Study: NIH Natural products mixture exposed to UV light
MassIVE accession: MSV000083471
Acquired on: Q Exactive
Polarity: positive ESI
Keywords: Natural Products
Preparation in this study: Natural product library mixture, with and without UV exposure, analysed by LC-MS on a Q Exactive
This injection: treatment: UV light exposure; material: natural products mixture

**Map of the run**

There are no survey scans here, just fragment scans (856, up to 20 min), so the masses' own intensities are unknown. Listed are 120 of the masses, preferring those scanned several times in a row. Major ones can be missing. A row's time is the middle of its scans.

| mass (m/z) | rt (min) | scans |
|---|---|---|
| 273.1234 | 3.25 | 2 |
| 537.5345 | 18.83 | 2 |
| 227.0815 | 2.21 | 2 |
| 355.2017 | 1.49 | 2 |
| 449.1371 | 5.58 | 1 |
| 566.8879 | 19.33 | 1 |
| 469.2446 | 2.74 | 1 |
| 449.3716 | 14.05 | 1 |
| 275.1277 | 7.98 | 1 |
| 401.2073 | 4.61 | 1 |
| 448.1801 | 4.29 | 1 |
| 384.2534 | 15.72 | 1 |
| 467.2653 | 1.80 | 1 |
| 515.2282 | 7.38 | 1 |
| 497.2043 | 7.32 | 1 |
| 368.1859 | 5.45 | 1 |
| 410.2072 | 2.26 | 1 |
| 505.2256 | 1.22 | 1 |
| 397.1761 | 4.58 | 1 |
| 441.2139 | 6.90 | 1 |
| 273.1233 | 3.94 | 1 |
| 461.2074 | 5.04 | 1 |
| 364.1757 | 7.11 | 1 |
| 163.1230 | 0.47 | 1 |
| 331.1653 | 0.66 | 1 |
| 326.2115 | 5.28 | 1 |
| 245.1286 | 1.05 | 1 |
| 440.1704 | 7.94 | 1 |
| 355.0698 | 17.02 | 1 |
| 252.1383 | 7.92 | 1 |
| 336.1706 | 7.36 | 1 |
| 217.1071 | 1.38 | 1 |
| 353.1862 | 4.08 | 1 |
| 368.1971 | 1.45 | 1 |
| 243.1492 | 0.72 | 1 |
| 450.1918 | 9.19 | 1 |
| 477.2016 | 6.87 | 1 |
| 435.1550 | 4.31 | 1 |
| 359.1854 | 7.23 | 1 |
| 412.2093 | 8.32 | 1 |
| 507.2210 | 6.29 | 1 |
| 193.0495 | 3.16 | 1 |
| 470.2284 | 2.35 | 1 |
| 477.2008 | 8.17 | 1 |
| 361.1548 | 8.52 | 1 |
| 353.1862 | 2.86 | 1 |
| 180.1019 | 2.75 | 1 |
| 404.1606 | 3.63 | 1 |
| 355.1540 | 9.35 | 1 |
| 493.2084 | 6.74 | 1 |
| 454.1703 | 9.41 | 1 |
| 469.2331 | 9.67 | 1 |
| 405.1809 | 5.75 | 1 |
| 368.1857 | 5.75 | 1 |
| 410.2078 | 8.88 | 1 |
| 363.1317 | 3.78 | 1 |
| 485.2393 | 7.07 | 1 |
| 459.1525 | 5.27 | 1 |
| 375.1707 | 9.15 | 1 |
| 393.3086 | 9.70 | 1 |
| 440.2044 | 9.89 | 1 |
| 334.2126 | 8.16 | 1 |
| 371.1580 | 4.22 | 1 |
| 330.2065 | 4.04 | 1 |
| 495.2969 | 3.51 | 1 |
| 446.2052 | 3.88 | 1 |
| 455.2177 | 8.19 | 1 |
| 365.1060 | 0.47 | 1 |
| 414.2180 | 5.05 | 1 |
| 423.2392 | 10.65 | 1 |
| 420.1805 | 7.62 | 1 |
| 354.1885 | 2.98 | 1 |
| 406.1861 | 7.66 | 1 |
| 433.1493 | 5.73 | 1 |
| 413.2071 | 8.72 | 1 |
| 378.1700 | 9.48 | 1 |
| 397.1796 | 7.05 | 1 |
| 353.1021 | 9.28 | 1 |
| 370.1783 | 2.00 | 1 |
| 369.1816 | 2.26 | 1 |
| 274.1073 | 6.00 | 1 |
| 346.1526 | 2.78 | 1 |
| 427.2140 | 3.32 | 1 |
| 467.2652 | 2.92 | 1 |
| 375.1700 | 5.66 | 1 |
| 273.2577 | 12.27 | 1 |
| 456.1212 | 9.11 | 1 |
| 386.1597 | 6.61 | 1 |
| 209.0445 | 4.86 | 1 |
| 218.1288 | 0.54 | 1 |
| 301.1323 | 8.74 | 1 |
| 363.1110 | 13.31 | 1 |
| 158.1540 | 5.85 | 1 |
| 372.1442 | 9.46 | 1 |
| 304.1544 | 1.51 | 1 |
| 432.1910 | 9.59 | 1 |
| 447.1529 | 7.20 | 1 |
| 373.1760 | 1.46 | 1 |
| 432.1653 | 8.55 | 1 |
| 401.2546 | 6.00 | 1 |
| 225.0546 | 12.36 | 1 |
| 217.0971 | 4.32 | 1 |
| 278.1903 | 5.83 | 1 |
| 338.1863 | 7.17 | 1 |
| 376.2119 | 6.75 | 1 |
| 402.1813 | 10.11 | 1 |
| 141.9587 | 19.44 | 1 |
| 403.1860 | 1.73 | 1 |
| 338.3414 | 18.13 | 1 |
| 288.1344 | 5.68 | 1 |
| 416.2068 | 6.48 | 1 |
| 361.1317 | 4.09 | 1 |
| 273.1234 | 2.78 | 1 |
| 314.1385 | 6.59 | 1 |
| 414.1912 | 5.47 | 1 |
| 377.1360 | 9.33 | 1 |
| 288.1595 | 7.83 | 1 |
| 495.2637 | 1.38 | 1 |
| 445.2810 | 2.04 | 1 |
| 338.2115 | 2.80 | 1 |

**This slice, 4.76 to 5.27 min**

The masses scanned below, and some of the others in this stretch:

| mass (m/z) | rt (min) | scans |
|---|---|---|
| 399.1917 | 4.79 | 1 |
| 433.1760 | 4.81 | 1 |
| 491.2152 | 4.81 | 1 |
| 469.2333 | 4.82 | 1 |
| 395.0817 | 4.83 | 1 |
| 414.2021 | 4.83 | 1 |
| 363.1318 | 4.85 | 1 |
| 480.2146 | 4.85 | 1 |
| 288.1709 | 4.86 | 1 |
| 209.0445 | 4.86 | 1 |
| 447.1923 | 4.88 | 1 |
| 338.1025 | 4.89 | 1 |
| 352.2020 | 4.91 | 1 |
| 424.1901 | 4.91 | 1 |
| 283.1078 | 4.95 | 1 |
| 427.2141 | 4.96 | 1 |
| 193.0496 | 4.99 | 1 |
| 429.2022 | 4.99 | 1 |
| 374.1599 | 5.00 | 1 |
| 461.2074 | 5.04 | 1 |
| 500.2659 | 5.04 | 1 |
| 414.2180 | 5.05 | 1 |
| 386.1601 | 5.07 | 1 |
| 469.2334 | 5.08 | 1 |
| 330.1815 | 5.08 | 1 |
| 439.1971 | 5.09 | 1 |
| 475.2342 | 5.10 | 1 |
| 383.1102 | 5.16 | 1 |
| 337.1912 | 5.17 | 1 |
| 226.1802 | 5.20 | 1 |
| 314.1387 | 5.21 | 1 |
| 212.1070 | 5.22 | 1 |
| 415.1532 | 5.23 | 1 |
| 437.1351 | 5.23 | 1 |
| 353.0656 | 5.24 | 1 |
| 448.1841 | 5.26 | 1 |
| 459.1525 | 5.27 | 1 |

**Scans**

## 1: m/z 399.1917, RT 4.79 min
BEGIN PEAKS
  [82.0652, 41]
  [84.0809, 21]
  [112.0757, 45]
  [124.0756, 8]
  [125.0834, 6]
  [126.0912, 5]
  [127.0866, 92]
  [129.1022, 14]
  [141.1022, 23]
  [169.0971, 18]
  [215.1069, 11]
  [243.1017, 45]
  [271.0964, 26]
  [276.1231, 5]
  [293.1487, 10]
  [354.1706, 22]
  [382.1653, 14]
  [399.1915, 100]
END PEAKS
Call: [M+H]+ of C22H26N2O5; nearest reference Cc1c(OCC(=O)N2CCC(C(N)=O)CC2)ccc2c3c(c(=O)oc12)CCCC3, or a close isomer. Alternative with the same formula: Cc1cc(OCC(=O)N2CCC(C(N)=O)CC2)c2c3c(c(=O)oc2c1)CCCC3.
Fragment ions: 399.1915 C22H27N2O5+ (precursor) | 382.1653 C22H24NO5+ (NH3 lost) | 354.1706 C21H24NO4+ (CH3NO lost) | 271.0964 C16H15O4+ (C6H12N2O lost) | 243.1017 C15H15O3+ (C7H12N2O2 lost) | 215.1069 C14H15O2+ (C8H12N2O3 lost) | 169.0971 C8H13N2O2+ | 141.1022 C7H13N2O+ | 129.1022 C6H13N2O+ | 127.0866 C6H11N2O+ | 126.0912 C7H12NO+ | 124.0756 C7H10NO+ | 112.0757 C6H10NO+

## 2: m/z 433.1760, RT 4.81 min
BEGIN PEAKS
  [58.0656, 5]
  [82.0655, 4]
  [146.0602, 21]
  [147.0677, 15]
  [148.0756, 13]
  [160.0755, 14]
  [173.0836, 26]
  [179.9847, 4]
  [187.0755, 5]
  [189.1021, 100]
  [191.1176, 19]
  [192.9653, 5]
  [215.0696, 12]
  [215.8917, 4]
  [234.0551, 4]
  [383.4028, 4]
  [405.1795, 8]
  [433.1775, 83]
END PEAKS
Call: [M+H]+ of C25H24N2O5; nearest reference O=C(COc1ccc2c3c(c(=O)oc2c1)CCC3)N1CC2CC(C1)c1cccc(=O)n1C2, or a close isomer.
Fragment ions: 433.1775 C25H25N2O5+ (precursor) | 405.1795 C24H25N2O4+ (CO lost) | 215.0696 C13H11O3+ | 191.1176 C11H15N2O+ | 189.1021 C11H13N2O+ | 187.0755 C12H11O2+ | 173.0836 C11H11NO+• | 160.0755 C10H10NO+ | 148.0756 C9H10NO+ | 147.0677 C9H9NO+• | 146.0602 C9H8NO+

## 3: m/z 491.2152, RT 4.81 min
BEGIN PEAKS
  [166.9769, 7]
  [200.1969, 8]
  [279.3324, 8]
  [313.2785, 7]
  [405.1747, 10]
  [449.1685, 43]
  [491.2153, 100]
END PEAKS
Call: Composition C26H32N2NaO6+; not identified further. This ion alone may not settle the call.
Fragment ions: 491.2153 C26H32N2NaO6+ (precursor) | 449.1685 C23H26N2NaO6+ (C3H6 lost)

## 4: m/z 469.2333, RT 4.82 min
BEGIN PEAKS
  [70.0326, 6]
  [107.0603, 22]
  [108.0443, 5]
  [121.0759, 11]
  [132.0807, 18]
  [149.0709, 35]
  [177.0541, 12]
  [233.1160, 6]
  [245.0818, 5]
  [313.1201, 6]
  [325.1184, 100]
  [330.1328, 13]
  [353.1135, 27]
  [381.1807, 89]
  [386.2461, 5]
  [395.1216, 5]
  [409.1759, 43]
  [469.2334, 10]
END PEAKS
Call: Composition C26H33N2O6+; not identified further.
Fragment ions: 469.2334 C26H33N2O6+ (precursor) | 409.1759 C23H25N2O5+ (C3H8O lost) | 381.1807 C22H25N2O4+ (C4H8O2 lost) | 353.1135 C19H17N2O5+ (C7H16O lost) | 330.1328 C18H20NO5+ (C8H13NO lost) | 325.1184 C18H17N2O4+ (C8H16O2 lost) | 177.0541 C10H9O3+ | 149.0709 C8H9N2O+ | 132.0807 C9H10N+ | 121.0759 C7H9N2+ | 108.0443 C6H6NO+ | 107.0603 C6H7N2+

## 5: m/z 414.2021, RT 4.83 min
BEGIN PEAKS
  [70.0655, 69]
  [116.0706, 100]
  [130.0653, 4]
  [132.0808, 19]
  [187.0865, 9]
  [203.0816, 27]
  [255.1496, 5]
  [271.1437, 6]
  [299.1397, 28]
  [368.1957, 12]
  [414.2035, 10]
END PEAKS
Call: O=C(O)C1CCCN1C(=O)CCCCCN1C(=O)C2Cc3ccccc3CN2C1=O; C22H27N3O5, [M+H]+. No standard was run.
Candidates for C22H27N3O5 [M+H]+, with the chance of each: O=C(O)C1CCCN1C(=O)CCCCCN1C(=O)C2Cc3ccccc3CN2C1=O 94% | not listed 6%
Fragment ions: 414.2035 C22H28N3O5+ (precursor) | 368.1957 C21H26N3O3+ (CH2O2 lost) | 299.1397 C17H19N2O3+ (piece *C(=O)CCCCCN1C(=O)C2Cc3ccccc3CN2C1=O) | 271.1437 C16H19N2O2+ (piece *CCCCCN1C(=O)C2Cc3ccccc3CN2C1=O) | 255.1496 C16H19N2O+ (C6H9NO4 lost) | 203.0816 C11H11N2O2+ (piece *N1C(=O)C2Cc3ccccc3CN2C1=O) | 187.0865 C11H11N2O+ | 132.0808 C9H10N+ | 116.0706 C5H10NO2+ (piece *N1CCCC1C(=O)O) | 70.0655 C4H8N+ pyrrolinium (proline/pyrrolidine immonium)

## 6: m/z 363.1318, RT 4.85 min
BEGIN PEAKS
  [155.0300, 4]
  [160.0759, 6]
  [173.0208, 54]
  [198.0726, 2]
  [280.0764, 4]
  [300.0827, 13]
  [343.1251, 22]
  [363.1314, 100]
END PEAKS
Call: C19H17F3N2O2, [M+H]+: O=C(c1cccc(C(F)(F)F)c1)N1CC2CC(C1)c1cccc(=O)n1C2 or an isomer (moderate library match).
Fragment ions: 363.1314 C19H18F3N2O2+ (precursor) | 343.1251 C19H17F2N2O2+ (HF lost) | 300.0827 C17H12F2NO2+ (C2H6FN lost) | 173.0208 C8H4F3O+ (C11H14N2O lost)

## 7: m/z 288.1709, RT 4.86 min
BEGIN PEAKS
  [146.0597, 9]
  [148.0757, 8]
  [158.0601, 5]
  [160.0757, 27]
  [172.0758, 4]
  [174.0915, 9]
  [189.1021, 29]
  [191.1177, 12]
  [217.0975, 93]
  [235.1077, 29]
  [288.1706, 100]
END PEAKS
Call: Composition C16H22N3O2+; not identified further.
Fragment ions: 288.1706 C16H22N3O2+ (precursor) | 217.0975 C12H13N2O2+ (C4H9N lost) | 191.1177 C11H15N2O+ (C5H7NO lost) | 189.1021 C11H13N2O+ (C5H9NO lost) | 174.0915 C11H12NO+ (C5H10N2O lost) | 172.0758 C11H10NO+ (C5H12N2O lost) | 160.0757 C10H10NO+ (C6H12N2O lost) | 158.0601 C10H8NO+ (C6H14N2O lost) | 148.0757 C9H10NO+ (C7H12N2O lost) | 146.0597 C9H8NO+ (C7H14N2O lost)

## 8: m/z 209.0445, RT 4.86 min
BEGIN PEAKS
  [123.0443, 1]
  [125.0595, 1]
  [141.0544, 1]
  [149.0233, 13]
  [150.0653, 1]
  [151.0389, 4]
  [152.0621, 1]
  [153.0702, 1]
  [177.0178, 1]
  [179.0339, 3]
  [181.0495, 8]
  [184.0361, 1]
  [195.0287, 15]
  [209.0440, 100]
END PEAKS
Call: Composition C10H9O5+; not identified further.
Fragment ions: 209.0440 C10H9O5+ (precursor) | 195.0287 C9H7O5+ (CH2 lost) | 181.0495 C9H9O4+ (CO lost) | 179.0339 C9H7O4+ (CH2O lost) | 177.0178 C9H5O4+ (CH4O lost) | 151.0389 C8H7O3+ (C2H2O2 lost) | 149.0233 C8H5O3+ (C2H4O2 lost) | 125.0595 C7H9O2+ (C3O3 lost)

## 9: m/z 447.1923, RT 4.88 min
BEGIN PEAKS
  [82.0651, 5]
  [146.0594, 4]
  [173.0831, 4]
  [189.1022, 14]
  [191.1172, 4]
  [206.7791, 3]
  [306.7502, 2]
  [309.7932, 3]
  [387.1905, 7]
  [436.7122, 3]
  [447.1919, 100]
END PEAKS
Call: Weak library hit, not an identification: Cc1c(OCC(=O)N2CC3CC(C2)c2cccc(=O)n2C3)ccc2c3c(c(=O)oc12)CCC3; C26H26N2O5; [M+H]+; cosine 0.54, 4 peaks. No confident formula. Low-mass fragments fit 82.0651 C5H8N+.

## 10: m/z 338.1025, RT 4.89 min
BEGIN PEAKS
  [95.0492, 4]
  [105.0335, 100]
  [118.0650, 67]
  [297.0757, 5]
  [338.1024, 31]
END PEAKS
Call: Ion formula probably C19H16NO5+.
Fragment ions: 338.1024 C19H16NO5+ (precursor) | 297.0757 C17H13O5+ (C2H3N lost) | 118.0650 C8H8N+ | 105.0335 C7H5O+

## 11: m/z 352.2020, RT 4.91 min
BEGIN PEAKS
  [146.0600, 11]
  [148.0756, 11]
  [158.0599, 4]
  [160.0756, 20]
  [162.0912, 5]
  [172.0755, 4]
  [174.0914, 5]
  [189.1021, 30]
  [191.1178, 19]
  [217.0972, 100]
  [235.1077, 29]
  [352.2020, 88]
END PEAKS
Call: C21H25N3O2, [M+H]+: CC(C)c1ccc(NC(=O)N2CC3CC(C2)c2cccc(=O)n2C3)cc1 or an isomer (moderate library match).
Fragment ions: 352.2020 C21H26N3O2+ (precursor) | 217.0972 C12H13N2O2+ (C9H13N lost) | 191.1178 C11H15N2O+ (C10H11NO lost) | 189.1021 C11H13N2O+ (C10H13NO lost) | 174.0914 C11H12NO+ (C10H14N2O lost) | 172.0755 C11H10NO+ (C10H16N2O lost) | 162.0912 C10H12NO+ (C11H14N2O lost) | 160.0756 C10H10NO+ (C11H16N2O lost) | 158.0599 C10H8NO+ (C11H18N2O lost) | 148.0756 C9H10NO+ | 146.0600 C9H8NO+

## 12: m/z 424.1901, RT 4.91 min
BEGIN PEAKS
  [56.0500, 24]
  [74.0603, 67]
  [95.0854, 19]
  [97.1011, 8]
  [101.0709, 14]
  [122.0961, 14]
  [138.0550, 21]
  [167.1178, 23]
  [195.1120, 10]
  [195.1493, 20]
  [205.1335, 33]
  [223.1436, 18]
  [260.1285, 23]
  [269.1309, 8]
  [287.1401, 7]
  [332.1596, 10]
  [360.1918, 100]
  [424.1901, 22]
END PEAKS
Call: Ion formula probably C20H30N3O5S+.
Fragment ions: 424.1901 C20H30N3O5S+ (precursor) | 360.1918 C19H26N3O4+ (CH4OS lost) | 332.1596 C17H22N3O4+ (C3H8OS lost) | 269.1309 C13H21N2O2S+ (C7H9NO3 lost) | 260.1285 C15H18NO3+ (C5H12N2O2S lost) | 223.1436 C12H19N2O2+ | 205.1335 C12H17N2O+ | 195.1493 C11H19N2O+ | 195.1120 C10H15N2O2+ | 167.1178 C9H15N2O+ | 138.0550 C7H8NO2+ | 122.0961 C8H12N+ | 101.0709 C4H9N2O+ | 97.1011 C7H13+ | 95.0854 C7H11+ | 74.0603 C3H8NO+ | 56.0500 C3H6N+

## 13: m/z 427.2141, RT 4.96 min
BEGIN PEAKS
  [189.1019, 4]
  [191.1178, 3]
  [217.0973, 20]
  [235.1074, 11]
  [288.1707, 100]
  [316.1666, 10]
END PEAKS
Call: [M+H]+ of C23H27FN4O3: CC(C)C(NC(=O)N1CC2CC(C1)c1cccc(=O)n1C2)C(=O)Nc1ccccc1F, or an isomer much like it. Class: Lupin alkaloids.
Candidates for C23H27FN4O3 [M+H]+, with the chance of each: CC(C)C(NC(=O)N1CC2CC(C1)c1cccc(=O)n1C2)C(=O)Nc1ccccc1F 27% | CC(C)C(NC(=O)N1CC2CC(C1)c1cccc(=O)n1C2)C(=O)Nc1ccc(F)cc1 6% | CC(C)C(NC(=O)N1CC2CC(C1)c1cccc(=O)n1C2)C(=O)Nc1cccc(F)c1 4% | not listed 63%
Fragment ions: 288.1707 C16H22N3O2+ (C7H6FNO lost) | 235.1074 C12H15N2O3+ (C11H13FN2 lost) | 189.1019 C11H13N2O+

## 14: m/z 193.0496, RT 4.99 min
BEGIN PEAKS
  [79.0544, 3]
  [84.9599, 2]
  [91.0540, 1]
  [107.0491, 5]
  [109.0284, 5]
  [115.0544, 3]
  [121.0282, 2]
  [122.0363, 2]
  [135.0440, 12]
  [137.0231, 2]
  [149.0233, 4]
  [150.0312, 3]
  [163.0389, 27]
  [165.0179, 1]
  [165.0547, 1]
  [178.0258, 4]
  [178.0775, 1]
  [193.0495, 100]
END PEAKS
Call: Composition C10H9O4+; not identified further.
Fragment ions: 193.0495 C10H9O4+ (precursor) | 178.0258 C9H6O4+• | 165.0179 C8H5O4+ (C2H4 lost) | 163.0389 C9H7O3+ (CH2O lost) | 150.0312 C8H6O3+• | 149.0233 C8H5O3+ (C2H4O lost) | 137.0231 C7H5O3+ (C3H4O lost) | 135.0440 C8H7O2+ (C2H2O2 lost) | 121.0282 C7H5O2+ (C3H4O2 lost) | 115.0544 C9H7+ (CH2O4 lost) | 109.0284 C6H5O2+ (C4H4O2 lost) | 107.0491 C7H7O+ (C3H2O3 lost) | 91.0540 C7H7+ (C3H2O4 lost) | 79.0544 C6H7+ (C4H2O4 lost)

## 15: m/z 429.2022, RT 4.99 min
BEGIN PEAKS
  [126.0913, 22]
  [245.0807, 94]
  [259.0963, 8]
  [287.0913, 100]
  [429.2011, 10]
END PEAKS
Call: C23H29N2O6+; most likely C23H28N2O6 as [M+H]+. No structure assigned.
Fragment ions: 429.2011 C23H29N2O6+ (precursor) | 287.0913 C16H15O5+ (C7H14N2O lost) | 259.0963 C15H15O4+ (C8H14N2O2 lost) | 245.0807 C14H13O4+ (C9H16N2O2 lost) | 126.0913 C7H12NO+

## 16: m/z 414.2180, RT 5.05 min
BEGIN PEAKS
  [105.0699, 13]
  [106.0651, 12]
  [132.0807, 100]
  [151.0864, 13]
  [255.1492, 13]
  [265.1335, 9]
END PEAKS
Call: Level 3: C26H27N3O2 | [M+H]+ | c12ccccc1CNC(C(=O)NC(C(=O)NC(C)c1ccccc1)c1ccccc1)C2 or isomer.
Fragment ions: 265.1335 C17H17N2O+ (C9H11NO lost) | 255.1492 C16H19N2O+ (C10H9NO lost) | 151.0864 C8H11N2O+ | 132.0807 C9H10N+ | 106.0651 C7H8N+ | 105.0699 C8H9+

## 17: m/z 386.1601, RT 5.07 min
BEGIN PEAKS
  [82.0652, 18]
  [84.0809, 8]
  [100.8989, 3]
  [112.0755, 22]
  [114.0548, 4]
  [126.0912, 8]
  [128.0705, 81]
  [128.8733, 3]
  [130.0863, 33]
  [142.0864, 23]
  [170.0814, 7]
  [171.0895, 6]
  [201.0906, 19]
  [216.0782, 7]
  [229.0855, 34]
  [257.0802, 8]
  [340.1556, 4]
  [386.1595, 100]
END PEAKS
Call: C21H23NO6, [M+H]+: Cc1c(OCC(=O)N2CCC(C(=O)O)CC2)ccc2c3c(c(=O)oc12)CCC3 or an isomer (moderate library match).
Fragment ions: 386.1595 C21H24NO6+ (precursor) | 257.0802 C15H13O4+ (C6H11NO2 lost) | 229.0855 C14H13O3+ (C7H11NO3 lost) | 201.0906 C13H13O2+ (C8H11NO4 lost) | 170.0814 C8H12NO3+ | 142.0864 C7H12NO2+ | 130.0863 C6H12NO2+ | 128.0705 C6H10NO2+ | 126.0912 C7H12NO+ | 114.0548 C5H8NO2+ | 112.0755 C6H10NO+

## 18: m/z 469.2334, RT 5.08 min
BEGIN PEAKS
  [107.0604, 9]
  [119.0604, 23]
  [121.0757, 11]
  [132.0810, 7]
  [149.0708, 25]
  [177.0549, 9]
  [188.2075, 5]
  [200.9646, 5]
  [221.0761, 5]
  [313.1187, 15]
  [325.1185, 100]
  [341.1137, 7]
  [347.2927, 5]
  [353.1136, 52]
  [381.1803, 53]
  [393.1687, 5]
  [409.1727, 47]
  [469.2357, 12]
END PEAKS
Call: Composition C26H33N2O6+; not identified further.
Fragment ions: 469.2357 C26H33N2O6+ (precursor) | 393.1687 C24H25O5+ (C2H8N2O lost) | 381.1803 C22H25N2O4+ (C4H8O2 lost) | 353.1136 C19H17N2O5+ (C7H16O lost) | 341.1137 C18H17N2O5+ (C8H16O lost) | 325.1185 C18H17N2O4+ (C8H16O2 lost) | 313.1187 C17H17N2O4+ (C9H16O2 lost) | 221.0761 C7H13N2O6+ | 177.0549 C10H9O3+ | 149.0708 C8H9N2O+ | 132.0810 C9H10N+ | 121.0757 C7H9N2+ | 119.0604 C7H7N2+ | 107.0604 C6H7N2+

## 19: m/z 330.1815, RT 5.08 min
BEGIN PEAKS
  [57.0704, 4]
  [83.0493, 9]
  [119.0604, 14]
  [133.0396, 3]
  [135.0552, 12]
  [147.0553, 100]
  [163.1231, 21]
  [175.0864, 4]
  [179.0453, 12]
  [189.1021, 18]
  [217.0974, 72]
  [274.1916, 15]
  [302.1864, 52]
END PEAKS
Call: Ion formula probably C18H24N3O3+.
Candidates for C18H25N3O4 [M+H-H2O]+, with the chance of each: CCC(C)C(NC(=O)N1c2ccccc2NC(=O)C1C(C)C)C(=O)O 18% | CC(C)CC(NC(=O)N1c2ccccc2NC(=O)C1C(C)C)C(=O)O 5% | not listed 77%
Fragment ions: 302.1864 C17H24N3O2+ (CO lost) | 274.1916 C16H24N3O+ (C2O2 lost) | 217.0974 C12H13N2O2+ (C6H11NO lost) | 189.1021 C11H13N2O+ (C7H11NO2 lost) | 179.0453 C8H7N2O3+ (C10H17N lost) | 163.1231 C10H15N2+ (C8H9NO3 lost) | 147.0553 C8H7N2O+ (C10H17NO2 lost) | 135.0552 C7H7N2O+ (C11H17NO2 lost) | 119.0604 C7H7N2+ | 83.0493 C5H7O+ | 57.0704 C4H9+

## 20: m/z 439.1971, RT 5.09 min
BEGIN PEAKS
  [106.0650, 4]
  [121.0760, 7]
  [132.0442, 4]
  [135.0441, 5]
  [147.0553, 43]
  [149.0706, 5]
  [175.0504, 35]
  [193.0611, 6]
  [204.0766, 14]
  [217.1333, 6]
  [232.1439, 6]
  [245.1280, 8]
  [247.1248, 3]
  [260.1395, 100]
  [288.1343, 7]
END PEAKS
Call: C23H26N4O5, [M+H]+: O=C1CN(C(=O)NC(CC(C)C)C(=O)NC(C(=O)O)c2ccccc2)c2ccccc2N1 or an isomer (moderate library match).
Fragment ions: 288.1343 C15H18N3O3+ (C8H9NO2 lost) | 260.1395 C14H18N3O2+ (C9H9NO3 lost) | 245.1280 C14H17N2O2+ (C9H10N2O3 lost) | 232.1439 C13H18N3O+ | 217.1333 C13H17N2O+ | 204.0766 C10H10N3O2+ | 193.0611 C9H9N2O3+ | 175.0504 C9H7N2O2+ | 149.0706 C8H9N2O+ | 147.0553 C8H7N2O+ | 135.0441 C8H7O2+ | 132.0442 C8H6NO+ | 121.0760 C7H9N2+ | 106.0650 C7H8N+

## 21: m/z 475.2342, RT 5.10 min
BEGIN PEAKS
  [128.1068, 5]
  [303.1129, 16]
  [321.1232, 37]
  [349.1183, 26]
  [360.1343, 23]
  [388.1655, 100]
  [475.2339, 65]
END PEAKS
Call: C27H31N4O4+; most likely C27H30N4O4 as [M+H]+. No structure assigned.
Fragment ions: 475.2339 C27H31N4O4+ (precursor) | 388.1655 C23H22N3O3+ (C4H9NO lost) | 360.1343 C21H18N3O3+ (C6H13NO lost) | 349.1183 C20H17N2O4+ (C7H14N2 lost) | 321.1232 C19H17N2O3+ (C8H14N2O lost) | 303.1129 C19H15N2O2+ (C8H16N2O2 lost) | 128.1068 C7H14NO+

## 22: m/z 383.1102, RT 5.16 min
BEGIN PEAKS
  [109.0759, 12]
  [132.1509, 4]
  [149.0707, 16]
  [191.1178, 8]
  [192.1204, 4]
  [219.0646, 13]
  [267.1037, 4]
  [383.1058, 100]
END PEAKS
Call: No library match. Candidate ion formulas, none certain: C17H15N6O5+, score 0.09. Low-mass fragments fit 109.0759 C6H9N2+.

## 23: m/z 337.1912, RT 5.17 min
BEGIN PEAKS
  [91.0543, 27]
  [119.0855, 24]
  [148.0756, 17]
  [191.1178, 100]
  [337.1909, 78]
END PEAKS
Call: Composition C21H25N2O2+; not identified further.
Fragment ions: 337.1909 C21H25N2O2+ (precursor) | 191.1178 C11H15N2O+ (C10H10O lost) | 148.0756 C9H10NO+ (C12H15NO lost) | 119.0855 C9H11+ | 91.0543 C7H7+

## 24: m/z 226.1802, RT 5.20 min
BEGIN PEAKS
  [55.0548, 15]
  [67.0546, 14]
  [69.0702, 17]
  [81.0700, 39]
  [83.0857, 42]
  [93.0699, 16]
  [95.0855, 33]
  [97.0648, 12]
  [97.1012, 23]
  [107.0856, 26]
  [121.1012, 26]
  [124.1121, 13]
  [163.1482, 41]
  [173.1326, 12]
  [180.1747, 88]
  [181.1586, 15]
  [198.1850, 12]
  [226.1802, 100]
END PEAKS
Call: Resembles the [M+H-H2O]+ spectrum of FA 13:1;O2 (m/z 227.1642); the precursor differs by +HN -O. (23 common, 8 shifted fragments) That gives C13H24NO2+. Likely change: O replaced by NH (such as acid to amide). The link is tentative.
Fragment ions: 226.1802 C13H24NO2+ (precursor) | 181.1586 C12H21O+ (CH3NO lost) | 180.1747 C12H22N+ (CH2O2 lost) | 163.1482 C12H19+ (CH5NO2 lost) | 124.1121 C8H14N+ (C5H10O2 lost) | 121.1012 C9H13+ (C4H11NO2 lost) | 107.0856 C8H11+ (C5H13NO2 lost) | 97.1012 C7H13+ (C6H11NO2 lost) | 97.0648 C6H9O+ (C7H15NO lost) | 95.0855 C7H11+ (C6H13NO2 lost) | 93.0699 C7H9+ (C6H15NO2 lost) | 83.0857 C6H11+ (C7H13NO2 lost) | 81.0700 C6H9+ (C7H15NO2 lost) | 69.0702 C5H9+ (C8H15NO2 lost) | 67.0546 C5H7+ (C8H17NO2 lost) | 55.0548 C4H7+ (C9H17NO2 lost)

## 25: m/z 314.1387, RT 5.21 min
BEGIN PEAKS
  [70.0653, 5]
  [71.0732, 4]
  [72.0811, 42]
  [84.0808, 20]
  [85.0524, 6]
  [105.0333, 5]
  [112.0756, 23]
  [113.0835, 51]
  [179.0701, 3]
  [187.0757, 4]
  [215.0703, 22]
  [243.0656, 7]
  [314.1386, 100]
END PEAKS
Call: [M+H]+ of C18H19NO4; best candidate, uncertain: O=C(COc1ccc2c3c(c(=O)oc2c1)CCC3)N1CCCC1. Class: Coumarins and derivatives.
Candidates for C18H19NO4 [M+H]+, with the chance of each: O=C(COc1ccc2c3c(c(=O)oc2c1)CCC3)N1CCCC1 52% | not listed 48%
Fragment ions: 314.1386 C18H20NO4+ (precursor) | 243.0656 C14H11O4+ (C4H9N lost) | 215.0703 C13H11O3+ (C5H9NO lost) | 187.0757 C12H11O2+ (C6H9NO2 lost) | 179.0701 C10H11O3+ (C8H9NO lost) | 112.0756 C6H10NO+ | 105.0333 C7H5O+ | 84.0808 C5H10N+ | 72.0811 C4H10N+ | 70.0653 C4H8N+

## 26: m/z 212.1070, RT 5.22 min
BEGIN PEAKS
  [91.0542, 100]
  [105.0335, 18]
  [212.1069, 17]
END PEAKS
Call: Composition C14H14NO+; not identified further.
Fragment ions: 212.1069 C14H14NO+ (precursor) | 105.0335 C7H5O+ (C7H9N lost) | 91.0542 C7H7+ (C7H7NO lost)

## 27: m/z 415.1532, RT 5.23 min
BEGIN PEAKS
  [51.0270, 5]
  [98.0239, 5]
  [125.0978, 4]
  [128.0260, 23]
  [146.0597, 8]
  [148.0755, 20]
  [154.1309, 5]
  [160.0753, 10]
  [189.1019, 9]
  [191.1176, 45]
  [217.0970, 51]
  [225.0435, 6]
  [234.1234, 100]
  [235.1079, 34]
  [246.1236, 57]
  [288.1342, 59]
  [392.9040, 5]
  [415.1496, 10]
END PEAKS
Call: Level 3: C21H23ClN4O3 | [M+H]+ | O=C(CCNC(=O)N1CC2CC(C1)c1cccc(=O)n1C2)Nc1cccc(Cl)c1 or isomer.
Fragment ions: 415.1496 C21H24ClN4O3+ (precursor) | 288.1342 C15H18N3O3+ (C6H6ClN lost) | 246.1236 C13H16N3O2+ (C8H8ClNO lost) | 235.1079 C12H15N2O3+ (C9H9ClN2 lost) | 234.1234 C12H16N3O2+ (C9H8ClNO lost) | 217.0970 C12H13N2O2+ (C9H11ClN2O lost) | 191.1176 C11H15N2O+ | 189.1019 C11H13N2O+ | 160.0753 C10H10NO+ | 148.0755 C9H10NO+ | 146.0597 C9H8NO+ | 128.0260 C6H7ClN+

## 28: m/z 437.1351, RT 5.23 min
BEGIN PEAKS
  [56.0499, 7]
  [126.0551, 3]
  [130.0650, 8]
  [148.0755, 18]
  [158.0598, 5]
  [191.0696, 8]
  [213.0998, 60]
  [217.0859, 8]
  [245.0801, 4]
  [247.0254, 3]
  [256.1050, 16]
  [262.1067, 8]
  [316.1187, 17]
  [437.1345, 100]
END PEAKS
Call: Elutes with scan 27, and the two masses fit one molecule, C21H23ClN4O3, as [M+H]+ there and [M+Na]+ here. [M+Na]+ of C21H23ClN4O3: O=C(CCNC(=O)N1CC2CC(C1)c1cccc(=O)n1C2)Nc1cccc(Cl)c1, or an isomer much like it. This ion alone may not settle the call.
Fragment ions: 437.1345 C21H23ClN4NaO3+ (precursor) | 316.1187 C15H20ClN3NaO+ (C6H3NO2 lost) | 256.1050 C12H15N3NaO2+ (C9H8ClNO lost) | 158.0598 C10H8NO+ | 148.0755 C9H10NO+ | 130.0650 C9H8N+ | 126.0551 C6H8NO2+ | 56.0499 C3H6N+

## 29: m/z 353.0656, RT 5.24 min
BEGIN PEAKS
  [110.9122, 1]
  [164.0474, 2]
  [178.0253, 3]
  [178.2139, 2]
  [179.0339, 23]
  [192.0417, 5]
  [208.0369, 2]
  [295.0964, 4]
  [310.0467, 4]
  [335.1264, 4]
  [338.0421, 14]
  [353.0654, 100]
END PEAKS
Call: [M+H]+ of Daphnoretin (C19H12O7); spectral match. c12cc(O)c(OC)cc1cc(Oc1ccc3ccc(=O)oc3c1)c(=O)o2.
Fragment ions: 353.0654 C19H13O7+ (precursor) | 338.0421 C18H10O7+• | 310.0467 C17H10O6+• | 192.0417 C10H8O4+• | 179.0339 C9H7O4+ (C10H6O3 lost) | 178.0253 C9H6O4+•

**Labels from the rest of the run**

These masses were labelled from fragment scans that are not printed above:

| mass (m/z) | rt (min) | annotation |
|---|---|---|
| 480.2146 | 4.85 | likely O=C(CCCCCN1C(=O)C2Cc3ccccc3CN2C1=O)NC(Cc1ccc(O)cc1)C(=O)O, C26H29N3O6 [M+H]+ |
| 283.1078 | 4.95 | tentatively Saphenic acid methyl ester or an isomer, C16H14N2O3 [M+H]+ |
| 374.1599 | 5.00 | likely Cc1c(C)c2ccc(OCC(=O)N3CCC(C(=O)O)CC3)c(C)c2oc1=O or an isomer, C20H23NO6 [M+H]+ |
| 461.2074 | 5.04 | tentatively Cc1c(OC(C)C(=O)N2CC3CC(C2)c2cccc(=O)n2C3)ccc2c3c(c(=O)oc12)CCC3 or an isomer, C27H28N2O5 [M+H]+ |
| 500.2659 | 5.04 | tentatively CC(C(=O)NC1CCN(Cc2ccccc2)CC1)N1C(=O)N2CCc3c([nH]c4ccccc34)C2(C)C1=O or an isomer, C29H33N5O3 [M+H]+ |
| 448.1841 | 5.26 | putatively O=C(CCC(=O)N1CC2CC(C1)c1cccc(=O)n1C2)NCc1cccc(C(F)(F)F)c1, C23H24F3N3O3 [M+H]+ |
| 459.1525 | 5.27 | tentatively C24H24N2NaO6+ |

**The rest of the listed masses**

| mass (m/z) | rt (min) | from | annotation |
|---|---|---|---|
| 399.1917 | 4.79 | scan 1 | tentatively Cc1c(OCC(=O)N2CCC(C(N)=O)CC2)ccc2c3c(c(=O)oc12)CCCC3 or an isomer, C22H26N2O5 [M+H]+ |
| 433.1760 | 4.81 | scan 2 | tentatively O=C(COc1ccc2c3c(c(=O)oc2c1)CCC3)N1CC2CC(C1)c1cccc(=O)n1C2 or an isomer, C25H24N2O5 [M+H]+ |
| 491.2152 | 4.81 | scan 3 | probably C26H32N2NaO6+ |
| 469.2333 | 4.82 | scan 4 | C26H33N2O6+ |
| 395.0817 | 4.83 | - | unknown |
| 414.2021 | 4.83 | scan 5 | O=C(O)C1CCCN1C(=O)CCCCCN1C(=O)C2Cc3ccccc3CN2C1=O, C22H27N3O5 [M+H]+ |
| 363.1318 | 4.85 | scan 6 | tentatively O=C(c1cccc(C(F)(F)F)c1)N1CC2CC(C1)c1cccc(=O)n1C2 or an isomer, C19H17F3N2O2 [M+H]+ |
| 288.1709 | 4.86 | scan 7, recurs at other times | C16H22N3O2+ (perhaps background, or a peak's tail) |
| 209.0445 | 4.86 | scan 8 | C10H9O5+ |
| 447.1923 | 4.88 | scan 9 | unknown |
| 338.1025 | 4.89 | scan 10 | tentatively C19H16NO5+ |
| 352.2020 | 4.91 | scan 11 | tentatively CC(C)c1ccc(NC(=O)N2CC3CC(C2)c2cccc(=O)n2C3)cc1 or an isomer, C21H25N3O2 [M+H]+ |
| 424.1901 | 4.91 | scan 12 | tentatively C20H30N3O5S+ |
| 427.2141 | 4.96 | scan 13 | CC(C)C(NC(=O)N1CC2CC(C1)c1cccc(=O)n1C2)C(=O)Nc1ccccc1F or an isomer, C23H27FN4O3 [M+H]+ |
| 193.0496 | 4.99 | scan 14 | C10H9O4+ |
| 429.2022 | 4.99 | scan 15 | probably C23H28N2O6 [M+H]+ |
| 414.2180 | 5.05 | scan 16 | tentatively CC(NC(=O)C(NC(=O)C1Cc2ccccc2CN1)c1ccccc1)c1ccccc1 or an isomer, C26H27N3O2 [M+H]+ |
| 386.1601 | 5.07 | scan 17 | tentatively Cc1c(OCC(=O)N2CCC(C(=O)O)CC2)ccc2c3c(c(=O)oc12)CCC3 or an isomer, C21H23NO6 [M+H]+ |
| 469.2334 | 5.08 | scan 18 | C26H33N2O6+ |
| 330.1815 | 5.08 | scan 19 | tentatively C18H24N3O3+ |
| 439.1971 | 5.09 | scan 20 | tentatively CC(C)CC(NC(=O)N1CC(=O)Nc2ccccc21)C(=O)NC(C(=O)O)c1ccccc1 or an isomer, C23H26N4O5 [M+H]+ |
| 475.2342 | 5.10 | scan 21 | probably C27H30N4O4 [M+H]+ |
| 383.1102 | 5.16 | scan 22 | unknown |
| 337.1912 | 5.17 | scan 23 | C21H25N2O2+ |
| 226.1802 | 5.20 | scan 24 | C13H24NO2+ |
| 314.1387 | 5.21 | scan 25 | tentatively O=C(COc1ccc2c3c(c(=O)oc2c1)CCC3)N1CCCC1, C18H19NO4 [M+H]+ |
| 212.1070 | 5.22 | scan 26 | C14H14NO+ |
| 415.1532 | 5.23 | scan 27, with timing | probably [M+H]+ of the molecule that gives 437.1351 (C21H23ClN4O3) |
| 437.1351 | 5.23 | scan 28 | likely O=C(CCNC(=O)N1CC2CC(C1)c1cccc(=O)n1C2)Nc1cccc(Cl)c1 or an isomer, C21H23ClN4O3 [M+Na]+ |
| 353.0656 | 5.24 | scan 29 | putatively Daphnoretin, C19H12O7 [M+H]+ |

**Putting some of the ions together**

- At 5.23 min, 2 masses probably come from one molecule, likely O=C(CCNC(=O)N1CC2CC(C1)c1cccc(=O)n1C2)Nc1cccc(Cl)c1 or an isomer (C21H23ClN4O3): 437.1351 [M+Na]+ and 415.1532 [M+H]+.